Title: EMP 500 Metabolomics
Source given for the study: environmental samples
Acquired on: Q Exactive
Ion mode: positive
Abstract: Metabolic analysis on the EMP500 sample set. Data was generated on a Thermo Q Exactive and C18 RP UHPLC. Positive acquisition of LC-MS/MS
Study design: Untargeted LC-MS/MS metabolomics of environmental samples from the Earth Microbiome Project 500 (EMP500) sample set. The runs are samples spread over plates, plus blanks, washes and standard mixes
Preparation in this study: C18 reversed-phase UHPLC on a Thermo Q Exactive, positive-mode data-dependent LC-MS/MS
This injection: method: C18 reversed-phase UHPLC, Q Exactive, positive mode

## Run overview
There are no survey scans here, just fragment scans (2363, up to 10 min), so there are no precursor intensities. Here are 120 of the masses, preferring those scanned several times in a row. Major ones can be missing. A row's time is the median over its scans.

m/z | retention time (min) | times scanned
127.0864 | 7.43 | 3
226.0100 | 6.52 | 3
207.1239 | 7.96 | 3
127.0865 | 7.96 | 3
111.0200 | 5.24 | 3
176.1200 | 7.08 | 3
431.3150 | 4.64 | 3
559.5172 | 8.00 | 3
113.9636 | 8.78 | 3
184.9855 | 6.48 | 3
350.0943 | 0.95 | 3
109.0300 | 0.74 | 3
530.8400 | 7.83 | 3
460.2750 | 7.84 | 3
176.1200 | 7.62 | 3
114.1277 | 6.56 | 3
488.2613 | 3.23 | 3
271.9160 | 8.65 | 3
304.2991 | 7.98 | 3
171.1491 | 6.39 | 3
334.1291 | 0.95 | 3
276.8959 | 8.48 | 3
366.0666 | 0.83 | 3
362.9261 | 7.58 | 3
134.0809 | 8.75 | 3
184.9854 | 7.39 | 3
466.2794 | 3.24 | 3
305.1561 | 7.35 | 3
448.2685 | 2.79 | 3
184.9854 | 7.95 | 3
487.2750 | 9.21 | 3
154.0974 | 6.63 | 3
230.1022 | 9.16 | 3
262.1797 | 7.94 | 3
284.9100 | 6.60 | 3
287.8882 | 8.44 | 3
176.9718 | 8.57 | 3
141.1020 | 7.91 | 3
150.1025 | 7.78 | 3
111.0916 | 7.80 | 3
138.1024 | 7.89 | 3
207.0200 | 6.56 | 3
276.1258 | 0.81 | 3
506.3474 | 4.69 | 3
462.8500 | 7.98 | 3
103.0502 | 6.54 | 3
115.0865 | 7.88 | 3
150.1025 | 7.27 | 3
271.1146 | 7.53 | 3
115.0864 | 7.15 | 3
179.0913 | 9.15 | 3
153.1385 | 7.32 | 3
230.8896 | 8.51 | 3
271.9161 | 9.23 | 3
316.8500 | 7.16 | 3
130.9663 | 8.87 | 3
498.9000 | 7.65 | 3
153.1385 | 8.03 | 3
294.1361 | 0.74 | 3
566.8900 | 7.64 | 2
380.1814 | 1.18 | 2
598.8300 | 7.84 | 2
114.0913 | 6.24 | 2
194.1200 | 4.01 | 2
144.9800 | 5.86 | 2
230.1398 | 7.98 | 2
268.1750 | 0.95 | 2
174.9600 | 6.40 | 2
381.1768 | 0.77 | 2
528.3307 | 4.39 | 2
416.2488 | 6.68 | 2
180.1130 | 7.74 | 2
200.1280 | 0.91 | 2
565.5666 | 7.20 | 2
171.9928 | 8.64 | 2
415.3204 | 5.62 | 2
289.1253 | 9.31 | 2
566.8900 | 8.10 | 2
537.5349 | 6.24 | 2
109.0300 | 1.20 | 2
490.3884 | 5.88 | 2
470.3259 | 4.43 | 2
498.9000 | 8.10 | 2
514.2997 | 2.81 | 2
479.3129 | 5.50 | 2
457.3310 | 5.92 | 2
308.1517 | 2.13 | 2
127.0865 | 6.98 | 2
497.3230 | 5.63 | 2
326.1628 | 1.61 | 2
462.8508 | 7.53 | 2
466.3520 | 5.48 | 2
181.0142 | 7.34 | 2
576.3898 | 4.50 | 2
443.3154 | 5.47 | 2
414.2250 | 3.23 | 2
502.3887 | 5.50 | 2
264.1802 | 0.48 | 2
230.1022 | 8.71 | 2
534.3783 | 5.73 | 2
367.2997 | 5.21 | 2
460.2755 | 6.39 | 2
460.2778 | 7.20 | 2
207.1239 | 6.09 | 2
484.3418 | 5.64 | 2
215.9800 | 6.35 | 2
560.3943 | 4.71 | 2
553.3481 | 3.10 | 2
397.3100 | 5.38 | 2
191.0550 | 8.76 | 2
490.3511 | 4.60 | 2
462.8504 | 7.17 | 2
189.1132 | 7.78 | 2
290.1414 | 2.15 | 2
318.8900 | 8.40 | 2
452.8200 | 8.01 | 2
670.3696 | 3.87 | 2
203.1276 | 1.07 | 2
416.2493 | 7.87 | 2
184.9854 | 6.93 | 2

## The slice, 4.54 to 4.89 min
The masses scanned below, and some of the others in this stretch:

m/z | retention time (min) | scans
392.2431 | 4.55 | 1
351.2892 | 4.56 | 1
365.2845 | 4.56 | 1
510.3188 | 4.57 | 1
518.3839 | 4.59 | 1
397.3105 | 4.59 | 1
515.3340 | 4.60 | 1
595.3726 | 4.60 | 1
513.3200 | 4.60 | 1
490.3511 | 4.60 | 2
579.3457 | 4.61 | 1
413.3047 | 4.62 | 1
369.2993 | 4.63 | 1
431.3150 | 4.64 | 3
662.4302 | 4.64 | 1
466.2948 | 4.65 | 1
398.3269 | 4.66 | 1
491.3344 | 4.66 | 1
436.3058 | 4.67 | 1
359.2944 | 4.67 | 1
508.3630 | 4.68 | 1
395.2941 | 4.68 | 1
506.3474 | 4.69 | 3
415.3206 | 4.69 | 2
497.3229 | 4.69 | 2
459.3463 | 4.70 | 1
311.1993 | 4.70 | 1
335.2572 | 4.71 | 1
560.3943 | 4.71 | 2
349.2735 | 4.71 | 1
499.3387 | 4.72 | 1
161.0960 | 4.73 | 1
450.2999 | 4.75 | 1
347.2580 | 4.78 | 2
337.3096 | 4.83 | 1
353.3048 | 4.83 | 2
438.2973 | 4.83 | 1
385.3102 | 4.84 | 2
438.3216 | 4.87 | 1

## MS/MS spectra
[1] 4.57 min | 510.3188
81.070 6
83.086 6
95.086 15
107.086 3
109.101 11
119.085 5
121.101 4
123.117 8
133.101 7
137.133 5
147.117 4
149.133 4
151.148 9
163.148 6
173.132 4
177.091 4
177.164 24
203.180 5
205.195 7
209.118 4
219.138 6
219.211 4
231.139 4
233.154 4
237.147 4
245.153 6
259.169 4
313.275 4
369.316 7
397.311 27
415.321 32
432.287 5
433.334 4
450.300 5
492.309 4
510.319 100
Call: Composition C29H45NNaO5+; not identified further. This ion alone may not settle the call.
Annotated peaks: 510.319 C29H45NNaO5+ precursor; 492.309 C29H43NNaO4+; 450.300 C29H40NO3+; 432.287 C27H39NNaO2+; 415.321 C27H43O3+; 397.311 C27H41O2+; 369.316 C26H41O+; 313.275 C19H37O3+; 259.169 C17H23O2+; 245.153 C16H21O2+; 237.147 C14H21O3+; 233.154 C15H21O2+; 231.139 C15H19O2+; 219.211 C16H27+; 219.138 C14H19O2+; 209.118 C12H17O3+; 205.195 C15H25+; 203.180 C15H23+; 177.164 C13H21+; 177.091 C11H13O2+; 173.132 C13H17+; 163.148 C12H19+; 151.148 C11H19+; 149.133 C11H17+; 147.117 C11H15+; 137.133 C10H17+; 133.101 C10H13+; 123.117 C9H15+; 121.101 C9H13+; 119.085 C9H11+; 109.101 C8H13+; 107.086 C8H11+; 95.086 C7H11+; 83.086 C6H11+; 81.070 C6H9+

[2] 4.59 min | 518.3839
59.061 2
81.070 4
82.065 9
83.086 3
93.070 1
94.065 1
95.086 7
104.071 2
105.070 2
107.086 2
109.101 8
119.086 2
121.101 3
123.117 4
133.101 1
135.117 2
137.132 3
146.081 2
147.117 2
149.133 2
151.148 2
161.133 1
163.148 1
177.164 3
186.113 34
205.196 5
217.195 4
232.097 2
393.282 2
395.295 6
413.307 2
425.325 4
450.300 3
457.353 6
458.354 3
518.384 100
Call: Likely formula C31H51NO5 ([M+H]+, ion C31H52NO5+).
Annotated peaks: 518.384 C31H52NO5+ precursor; 425.325 C25H45O5+; 232.097 C13H14NO3+; 217.195 C16H25+; 205.196 C15H25+; 186.113 C9H16NO3+; 177.164 C13H21+; 151.148 C11H19+; 149.133 C11H17+; 147.117 C11H15+; 146.081 C6H12NO3+; 137.132 C10H17+; 135.117 C10H15+; 123.117 C9H15+; 121.101 C9H13+; 119.086 C9H11+; 109.101 C8H13+; 107.086 C8H11+; 105.070 C8H9+; 104.071 C4H10NO2+; 95.086 C7H11+; 83.086 C6H11+; 82.065 C5H8N+; 81.070 C6H9+

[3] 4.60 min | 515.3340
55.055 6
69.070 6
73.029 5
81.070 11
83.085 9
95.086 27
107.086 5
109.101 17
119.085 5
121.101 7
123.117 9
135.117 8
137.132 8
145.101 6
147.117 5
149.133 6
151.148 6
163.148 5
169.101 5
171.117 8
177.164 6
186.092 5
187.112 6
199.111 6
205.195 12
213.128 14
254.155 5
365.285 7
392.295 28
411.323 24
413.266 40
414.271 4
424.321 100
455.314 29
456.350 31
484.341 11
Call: Best ion formula, uncertain: C29H48NaO6+. This ion alone may not settle the call.
Annotated peaks: 455.314 C27H44NaO4+; 413.266 C24H38NaO4+; 411.323 C26H44NaO2+; 365.285 C26H37O+; 213.128 C15H17O+; 205.195 C15H25+; 199.111 C14H15O+; 187.112 C13H15O+; 177.164 C13H21+; 171.117 C13H15+; 169.101 C13H13+; 163.148 C12H19+; 151.148 C11H19+; 149.133 C11H17+; 147.117 C11H15+; 145.101 C11H13+; 137.132 C10H17+; 135.117 C10H15+; 123.117 C9H15+; 121.101 C9H13+; 119.085 C9H11+; 109.101 C8H13+; 107.086 C8H11+; 95.086 C7H11+; 83.085 C6H11+; 81.070 C6H9+; 73.029 C3H5O2+; 69.070 C5H9+; 55.055 C4H7+

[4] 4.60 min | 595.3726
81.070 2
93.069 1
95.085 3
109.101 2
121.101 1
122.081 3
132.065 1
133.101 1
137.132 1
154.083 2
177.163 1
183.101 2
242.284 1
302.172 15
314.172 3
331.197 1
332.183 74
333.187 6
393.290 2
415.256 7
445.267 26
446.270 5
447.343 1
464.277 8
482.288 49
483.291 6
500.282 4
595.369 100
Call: Composition C33H52N2NaO6+; not identified further. This ion alone may not settle the call.
Annotated peaks: 595.369 C33H52N2NaO6+ precursor; 464.277 C27H39NNaO4+; 445.267 C23H38N2NaO5+; 415.256 C22H36N2NaO4+; 332.183 C17H27NNaO4+; 302.172 C16H25NNaO3+; 122.081 C4H12NO3+

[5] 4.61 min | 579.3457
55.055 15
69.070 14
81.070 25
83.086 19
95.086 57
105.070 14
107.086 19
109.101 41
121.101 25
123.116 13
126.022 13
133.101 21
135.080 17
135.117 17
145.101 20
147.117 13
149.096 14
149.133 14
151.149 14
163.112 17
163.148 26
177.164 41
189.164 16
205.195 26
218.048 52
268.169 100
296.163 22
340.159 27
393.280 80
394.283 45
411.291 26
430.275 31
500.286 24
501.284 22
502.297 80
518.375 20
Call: By mass alone: 163.148 C12H19+, 163.112 C11H15O+, 151.149 C11H19+, 149.133 C11H17+, 149.096 C10H13O+, 147.117 C11H15+, 145.101 C11H13+, 135.117 C10H15+, 133.101 C10H13+, 123.116 C9H15+, 121.101 C9H13+, 109.101 C8H13+, 107.086 C8H11+, 105.070 C8H9+, 95.086 C7H11+, 83.086 C6H11+, 81.070 C6H9+, 69.070 C5H9+, 55.055 C4H7+. No confident formula. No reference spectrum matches.

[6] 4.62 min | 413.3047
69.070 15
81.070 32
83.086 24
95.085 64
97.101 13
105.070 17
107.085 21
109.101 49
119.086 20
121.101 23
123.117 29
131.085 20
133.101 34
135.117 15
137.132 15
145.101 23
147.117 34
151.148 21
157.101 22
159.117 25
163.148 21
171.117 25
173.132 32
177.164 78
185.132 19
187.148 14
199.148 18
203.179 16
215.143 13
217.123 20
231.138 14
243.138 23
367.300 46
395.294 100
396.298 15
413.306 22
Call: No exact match. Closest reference: Betulonic acid, C=C(C)C1CCC2(C(=O)O)CCC3(C)C(CCC4C5(C)CCC(=O)C(C)(C)C5CCC43C)C12 ([M+H]+ 455.3520), shifted by -42.0470 (-C3H6). Formula C27H40O3, [M+H]+. The formula is firmer than the structure.
Annotated peaks: 413.306 C27H41O3+ precursor; 395.294 C27H39O2+; 367.300 C26H39O+; 217.123 C14H17O2+; 203.179 C15H23+; 199.148 C15H19+; 187.148 C14H19+; 185.132 C14H17+; 177.164 C13H21+; 173.132 C13H17+; 171.117 C13H15+; 163.148 C12H19+; 159.117 C12H15+; 157.101 C12H13+; 147.117 C11H15+; 145.101 C11H13+; 137.132 C10H17+; 135.117 C10H15+; 133.101 C10H13+; 131.085 C10H11+; 123.117 C9H15+; 121.101 C9H13+; 119.086 C9H11+; 109.101 C8H13+; 107.085 C8H11+; 105.070 C8H9+; 95.085 C7H11+; 81.070 C6H9+

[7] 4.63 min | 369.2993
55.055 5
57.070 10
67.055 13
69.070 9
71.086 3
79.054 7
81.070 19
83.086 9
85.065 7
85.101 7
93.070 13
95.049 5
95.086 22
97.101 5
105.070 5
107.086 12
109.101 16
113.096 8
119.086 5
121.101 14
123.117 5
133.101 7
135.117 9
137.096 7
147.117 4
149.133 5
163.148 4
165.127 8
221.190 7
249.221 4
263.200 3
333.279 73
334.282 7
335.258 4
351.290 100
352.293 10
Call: Composition C22H41O4+; not identified further.
Annotated peaks: 351.290 C22H39O3+; 333.279 C22H37O2+; 249.221 C17H29O+; 221.190 C15H25O+; 165.127 C11H17O+; 163.148 C12H19+; 149.133 C11H17+; 137.096 C9H13O+; 135.117 C10H15+; 133.101 C10H13+; 123.117 C9H15+; 121.101 C9H13+; 119.086 C9H11+; 113.096 C7H13O+; 109.101 C8H13+; 107.086 C8H11+; 105.070 C8H9+; 97.101 C7H13+; 95.086 C7H11+; 95.049 C6H7O+; 93.070 C7H9+; 85.101 C6H13+; 85.065 C5H9O+; 83.086 C6H11+; 81.070 C6H9+; 79.054 C6H7+; 69.070 C5H9+; 67.055 C5H7+; 57.070 C4H9+; 55.055 C4H7+

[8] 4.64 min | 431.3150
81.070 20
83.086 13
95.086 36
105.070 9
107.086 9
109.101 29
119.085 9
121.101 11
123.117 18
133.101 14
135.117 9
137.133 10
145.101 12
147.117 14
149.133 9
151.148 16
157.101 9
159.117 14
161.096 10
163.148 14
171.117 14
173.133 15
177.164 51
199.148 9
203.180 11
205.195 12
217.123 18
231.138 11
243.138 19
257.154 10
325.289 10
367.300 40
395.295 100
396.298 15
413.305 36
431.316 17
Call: Level 3: related to the [M+H-2H2O]+ ion of 2-[(E)-11-hydroxy-6-(hydroxymethyl)-2,4,8,10-tetramethyldodec-2-enylidene]-4-methylpentanedioic acid, CC(=CC(C)CC(CO)CC(C)CC(C)C(C)O)C=C(CC(C)C(=O)O)C(=O)O, with +C4H6 (+54.0470 Da). That gives C27H43O4+. The formula is firmer than the structure.
Annotated peaks: 431.316 C27H43O4+ precursor; 413.305 C27H41O3+; 395.295 C27H39O2+; 367.300 C26H39O+; 243.138 C16H19O2+; 177.164 C13H21+; 173.133 C13H17+; 163.148 C12H19+; 161.096 C11H13O+; 159.117 C12H15+; 151.148 C11H19+; 149.133 C11H17+; 147.117 C11H15+; 145.101 C11H13+; 137.133 C10H17+; 135.117 C10H15+; 133.101 C10H13+; 123.117 C9H15+; 121.101 C9H13+; 119.085 C9H11+; 109.101 C8H13+; 107.086 C8H11+; 105.070 C8H9+; 95.086 C7H11+; 83.086 C6H11+; 81.070 C6H9+

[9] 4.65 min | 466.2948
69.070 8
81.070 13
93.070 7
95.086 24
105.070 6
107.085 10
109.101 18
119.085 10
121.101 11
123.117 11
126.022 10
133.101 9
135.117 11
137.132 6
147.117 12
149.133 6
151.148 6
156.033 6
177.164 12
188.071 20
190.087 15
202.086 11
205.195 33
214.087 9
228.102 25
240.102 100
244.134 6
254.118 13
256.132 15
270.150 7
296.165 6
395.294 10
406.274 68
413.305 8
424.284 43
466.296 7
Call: Best ion formula, uncertain: C29H40NO4+.
Annotated peaks: 466.296 C29H40NO4+ precursor; 424.284 C27H38NO3+; 406.274 C27H36NO2+; 395.294 C27H39O2+; 296.165 C19H22NO2+; 270.150 C17H20NO2+; 256.132 C16H18NO2+; 254.118 C16H16NO2+; 244.134 C15H18NO2+; 240.102 C15H14NO2+; 228.102 C14H14NO2+; 214.087 C13H12NO2+; 205.195 C15H25+; 202.086 C12H12NO2+; 190.087 C11H12NO2+; 188.071 C11H10NO2+; 177.164 C13H21+; 151.148 C11H19+; 149.133 C11H17+; 147.117 C11H15+; 137.132 C10H17+; 135.117 C10H15+; 133.101 C10H13+; 123.117 C9H15+; 121.101 C9H13+; 119.085 C9H11+; 109.101 C8H13+; 107.085 C8H11+; 105.070 C8H9+; 95.086 C7H11+; 93.070 C7H9+; 81.070 C6H9+; 69.070 C5H9+

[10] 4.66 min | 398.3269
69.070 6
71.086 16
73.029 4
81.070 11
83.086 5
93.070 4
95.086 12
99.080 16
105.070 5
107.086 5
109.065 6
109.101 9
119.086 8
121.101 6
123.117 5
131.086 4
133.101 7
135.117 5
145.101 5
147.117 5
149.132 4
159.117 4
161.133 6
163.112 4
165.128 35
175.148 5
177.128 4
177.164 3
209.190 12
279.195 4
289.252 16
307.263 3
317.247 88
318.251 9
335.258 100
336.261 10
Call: Likely formula C23H40O4 ([M+NH4]+, ion C23H44NO4+).
Annotated peaks: 335.258 C21H35O3+; 317.247 C21H33O2+; 289.252 C20H33O+; 209.190 C14H25O+; 177.128 C12H17O+; 175.148 C13H19+; 165.128 C11H17O+; 161.133 C12H17+; 159.117 C12H15+; 147.117 C11H15+; 145.101 C11H13+; 135.117 C10H15+; 133.101 C10H13+; 123.117 C9H15+; 121.101 C9H13+; 119.086 C9H11+; 109.101 C8H13+; 109.065 C7H9O+; 107.086 C8H11+; 105.070 C8H9+; 99.080 C6H11O+; 95.086 C7H11+; 93.070 C7H9+; 83.086 C6H11+; 81.070 C6H9+; 71.086 C5H11+; 69.070 C5H9+

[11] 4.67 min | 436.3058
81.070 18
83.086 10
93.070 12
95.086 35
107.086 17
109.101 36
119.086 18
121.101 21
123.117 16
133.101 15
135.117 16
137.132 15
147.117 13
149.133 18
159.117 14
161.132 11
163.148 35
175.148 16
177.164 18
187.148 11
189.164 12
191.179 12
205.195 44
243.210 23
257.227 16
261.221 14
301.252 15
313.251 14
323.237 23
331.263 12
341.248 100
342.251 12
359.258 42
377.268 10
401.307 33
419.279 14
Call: Composition C25H42NO5+; not identified further.
Annotated peaks: 419.279 C25H39O5+; 377.268 C23H37O4+; 359.258 C23H35O3+; 341.248 C23H33O2+; 331.263 C22H35O2+; 323.237 C23H31O+; 313.251 C22H33O+; 301.252 C21H33O+; 261.221 C18H29O+; 257.227 C19H29+; 243.210 C18H27+; 205.195 C15H25+; 191.179 C14H23+; 189.164 C14H21+; 187.148 C14H19+; 177.164 C13H21+; 175.148 C13H19+; 163.148 C12H19+; 161.132 C12H17+; 159.117 C12H15+; 149.133 C11H17+; 147.117 C11H15+; 137.132 C10H17+; 135.117 C10H15+; 133.101 C10H13+; 123.117 C9H15+; 121.101 C9H13+; 119.086 C9H11+; 109.101 C8H13+; 107.086 C8H11+; 95.086 C7H11+; 93.070 C7H9+; 83.086 C6H11+; 81.070 C6H9+

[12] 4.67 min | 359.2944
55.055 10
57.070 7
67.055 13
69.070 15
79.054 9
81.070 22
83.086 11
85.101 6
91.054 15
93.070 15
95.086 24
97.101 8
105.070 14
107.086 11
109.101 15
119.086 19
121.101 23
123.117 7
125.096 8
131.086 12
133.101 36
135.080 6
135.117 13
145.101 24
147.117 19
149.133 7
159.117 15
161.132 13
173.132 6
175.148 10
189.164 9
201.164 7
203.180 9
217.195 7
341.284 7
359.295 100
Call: Composition C24H39O2+; not identified further.
Annotated peaks: 359.295 C24H39O2+ precursor; 341.284 C24H37O+; 217.195 C16H25+; 203.180 C15H23+; 201.164 C15H21+; 189.164 C14H21+; 175.148 C13H19+; 173.132 C13H17+; 161.132 C12H17+; 159.117 C12H15+; 149.133 C11H17+; 147.117 C11H15+; 145.101 C11H13+; 135.117 C10H15+; 135.080 C9H11O+; 133.101 C10H13+; 131.086 C10H11+; 125.096 C8H13O+; 123.117 C9H15+; 121.101 C9H13+; 119.086 C9H11+; 109.101 C8H13+; 107.086 C8H11+; 105.070 C8H9+; 97.101 C7H13+; 95.086 C7H11+; 93.070 C7H9+; 91.054 C7H7+; 85.101 C6H13+; 83.086 C6H11+; 81.070 C6H9+; 79.054 C6H7+; 69.070 C5H9+; 67.055 C5H7+; 57.070 C4H9+; 55.055 C4H7+

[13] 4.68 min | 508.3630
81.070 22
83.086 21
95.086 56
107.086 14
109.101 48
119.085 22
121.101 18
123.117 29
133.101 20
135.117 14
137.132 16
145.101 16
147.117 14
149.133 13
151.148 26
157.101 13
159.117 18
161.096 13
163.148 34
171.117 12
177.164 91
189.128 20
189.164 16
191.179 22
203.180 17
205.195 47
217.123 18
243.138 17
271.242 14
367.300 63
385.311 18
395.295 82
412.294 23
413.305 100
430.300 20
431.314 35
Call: Likely formula C29H46O6 ([M+NH4]+, ion C29H50NO6+).
Annotated peaks: 431.314 C27H43O4+; 413.305 C27H41O3+; 395.295 C27H39O2+; 385.311 C26H41O2+; 367.300 C26H39O+; 271.242 C20H31+; 243.138 C16H19O2+; 217.123 C14H17O2+; 205.195 C15H25+; 203.180 C15H23+; 191.179 C14H23+; 189.164 C14H21+; 189.128 C13H17O+; 177.164 C13H21+; 171.117 C13H15+; 163.148 C12H19+; 161.096 C11H13O+; 159.117 C12H15+; 157.101 C12H13+; 151.148 C11H19+; 149.133 C11H17+; 147.117 C11H15+; 145.101 C11H13+; 137.132 C10H17+; 135.117 C10H15+; 133.101 C10H13+; 123.117 C9H15+; 121.101 C9H13+; 119.085 C9H11+; 109.101 C8H13+; 107.086 C8H11+; 95.086 C7H11+; 83.086 C6H11+; 81.070 C6H9+

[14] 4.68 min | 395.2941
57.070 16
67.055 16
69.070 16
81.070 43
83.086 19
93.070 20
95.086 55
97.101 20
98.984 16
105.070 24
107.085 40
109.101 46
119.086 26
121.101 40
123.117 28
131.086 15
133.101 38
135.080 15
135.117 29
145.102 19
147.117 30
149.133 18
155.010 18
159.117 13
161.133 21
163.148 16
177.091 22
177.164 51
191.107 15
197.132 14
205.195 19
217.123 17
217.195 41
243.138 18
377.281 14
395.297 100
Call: Comes out with scan 6, and together they fit one molecule, C27H40O3, as [M+H]+ there and [M+H-H2O]+ here. That would make the ion C27H39O2+.
Annotated peaks: 395.297 C27H39O2+ precursor; 243.138 C16H19O2+; 217.195 C16H25+; 217.123 C14H17O2+; 205.195 C15H25+; 197.132 C15H17+; 191.107 C12H15O2+; 177.164 C13H21+; 177.091 C11H13O2+; 163.148 C12H19+; 161.133 C12H17+; 159.117 C12H15+; 149.133 C11H17+; 147.117 C11H15+; 145.102 C11H13+; 135.117 C10H15+; 135.080 C9H11O+; 133.101 C10H13+; 131.086 C10H11+; 123.117 C9H15+; 121.101 C9H13+; 119.086 C9H11+; 109.101 C8H13+; 107.085 C8H11+; 105.070 C8H9+; 97.101 C7H13+; 95.086 C7H11+; 93.070 C7H9+; 83.086 C6H11+; 81.070 C6H9+; 69.070 C5H9+; 67.055 C5H7+; 57.070 C4H9+

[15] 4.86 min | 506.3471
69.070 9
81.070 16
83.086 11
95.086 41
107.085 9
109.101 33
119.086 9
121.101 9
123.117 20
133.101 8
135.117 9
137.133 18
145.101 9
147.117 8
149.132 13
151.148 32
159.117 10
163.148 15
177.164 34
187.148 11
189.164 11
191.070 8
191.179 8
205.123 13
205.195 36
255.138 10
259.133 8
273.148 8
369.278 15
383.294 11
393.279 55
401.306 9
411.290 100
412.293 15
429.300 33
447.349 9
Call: Composition C29H48NO6+; not identified further.
Annotated peaks: 429.300 C27H41O4+; 411.290 C27H39O3+; 401.306 C26H41O3+; 393.279 C27H37O2+; 383.294 C26H39O2+; 369.278 C25H37O2+; 273.148 C17H21O3+; 259.133 C16H19O3+; 255.138 C17H19O2+; 205.195 C15H25+; 205.123 C13H17O2+; 191.179 C14H23+; 191.070 C11H11O3+; 189.164 C14H21+; 187.148 C14H19+; 177.164 C13H21+; 163.148 C12H19+; 159.117 C12H15+; 151.148 C11H19+; 149.132 C11H17+; 147.117 C11H15+; 145.101 C11H13+; 137.133 C10H17+; 135.117 C10H15+; 133.101 C10H13+; 123.117 C9H15+; 121.101 C9H13+; 119.086 C9H11+; 109.101 C8H13+; 107.085 C8H11+; 95.086 C7H11+; 83.086 C6H11+; 81.070 C6H9+; 69.070 C5H9+

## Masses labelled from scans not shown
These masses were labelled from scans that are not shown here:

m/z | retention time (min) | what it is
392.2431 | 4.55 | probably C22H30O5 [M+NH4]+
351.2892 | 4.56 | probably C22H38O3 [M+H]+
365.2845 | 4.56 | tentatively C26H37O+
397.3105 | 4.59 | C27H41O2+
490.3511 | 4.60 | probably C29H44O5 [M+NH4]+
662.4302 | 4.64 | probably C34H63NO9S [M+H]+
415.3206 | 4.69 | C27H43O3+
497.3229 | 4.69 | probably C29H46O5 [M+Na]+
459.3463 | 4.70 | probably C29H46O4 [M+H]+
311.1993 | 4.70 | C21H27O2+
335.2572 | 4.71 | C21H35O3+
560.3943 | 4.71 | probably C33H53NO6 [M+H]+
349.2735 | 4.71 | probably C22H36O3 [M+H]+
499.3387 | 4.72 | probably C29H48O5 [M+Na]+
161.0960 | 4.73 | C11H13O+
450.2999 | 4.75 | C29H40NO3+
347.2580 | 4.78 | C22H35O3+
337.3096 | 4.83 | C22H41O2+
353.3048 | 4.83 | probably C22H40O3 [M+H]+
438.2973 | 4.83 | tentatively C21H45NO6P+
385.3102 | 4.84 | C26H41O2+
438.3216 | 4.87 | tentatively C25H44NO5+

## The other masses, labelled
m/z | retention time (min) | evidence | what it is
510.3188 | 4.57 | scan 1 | probably C29H45NNaO5+
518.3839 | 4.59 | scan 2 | probably C31H51NO5 [M+H]+
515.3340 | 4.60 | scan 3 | tentatively C29H48NaO6+
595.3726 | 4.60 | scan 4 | probably C33H52N2NaO6+
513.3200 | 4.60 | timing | probably [M+Na]+ of the molecule that gives 508.3630 (C29H46O6)
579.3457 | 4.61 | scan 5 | unlabelled
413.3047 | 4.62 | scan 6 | probably C27H40O3 [M+H]+
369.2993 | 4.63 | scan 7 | C22H41O4+
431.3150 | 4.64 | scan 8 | C27H43O4+
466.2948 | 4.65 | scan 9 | tentatively C29H40NO4+
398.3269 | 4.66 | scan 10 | probably C23H40O4 [M+NH4]+
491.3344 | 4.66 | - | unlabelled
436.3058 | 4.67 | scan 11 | C25H42NO5+
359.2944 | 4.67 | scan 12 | C24H39O2+
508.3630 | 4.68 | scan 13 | probably C29H46O6 [M+NH4]+
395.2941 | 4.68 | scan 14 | C27H39O2+
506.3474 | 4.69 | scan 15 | C29H48NO6+

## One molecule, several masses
- At 4.68 min, 2 masses probably come from one molecule, C29H46O6: 508.3630 [M+NH4]+ and 513.3200 [M+Na]+.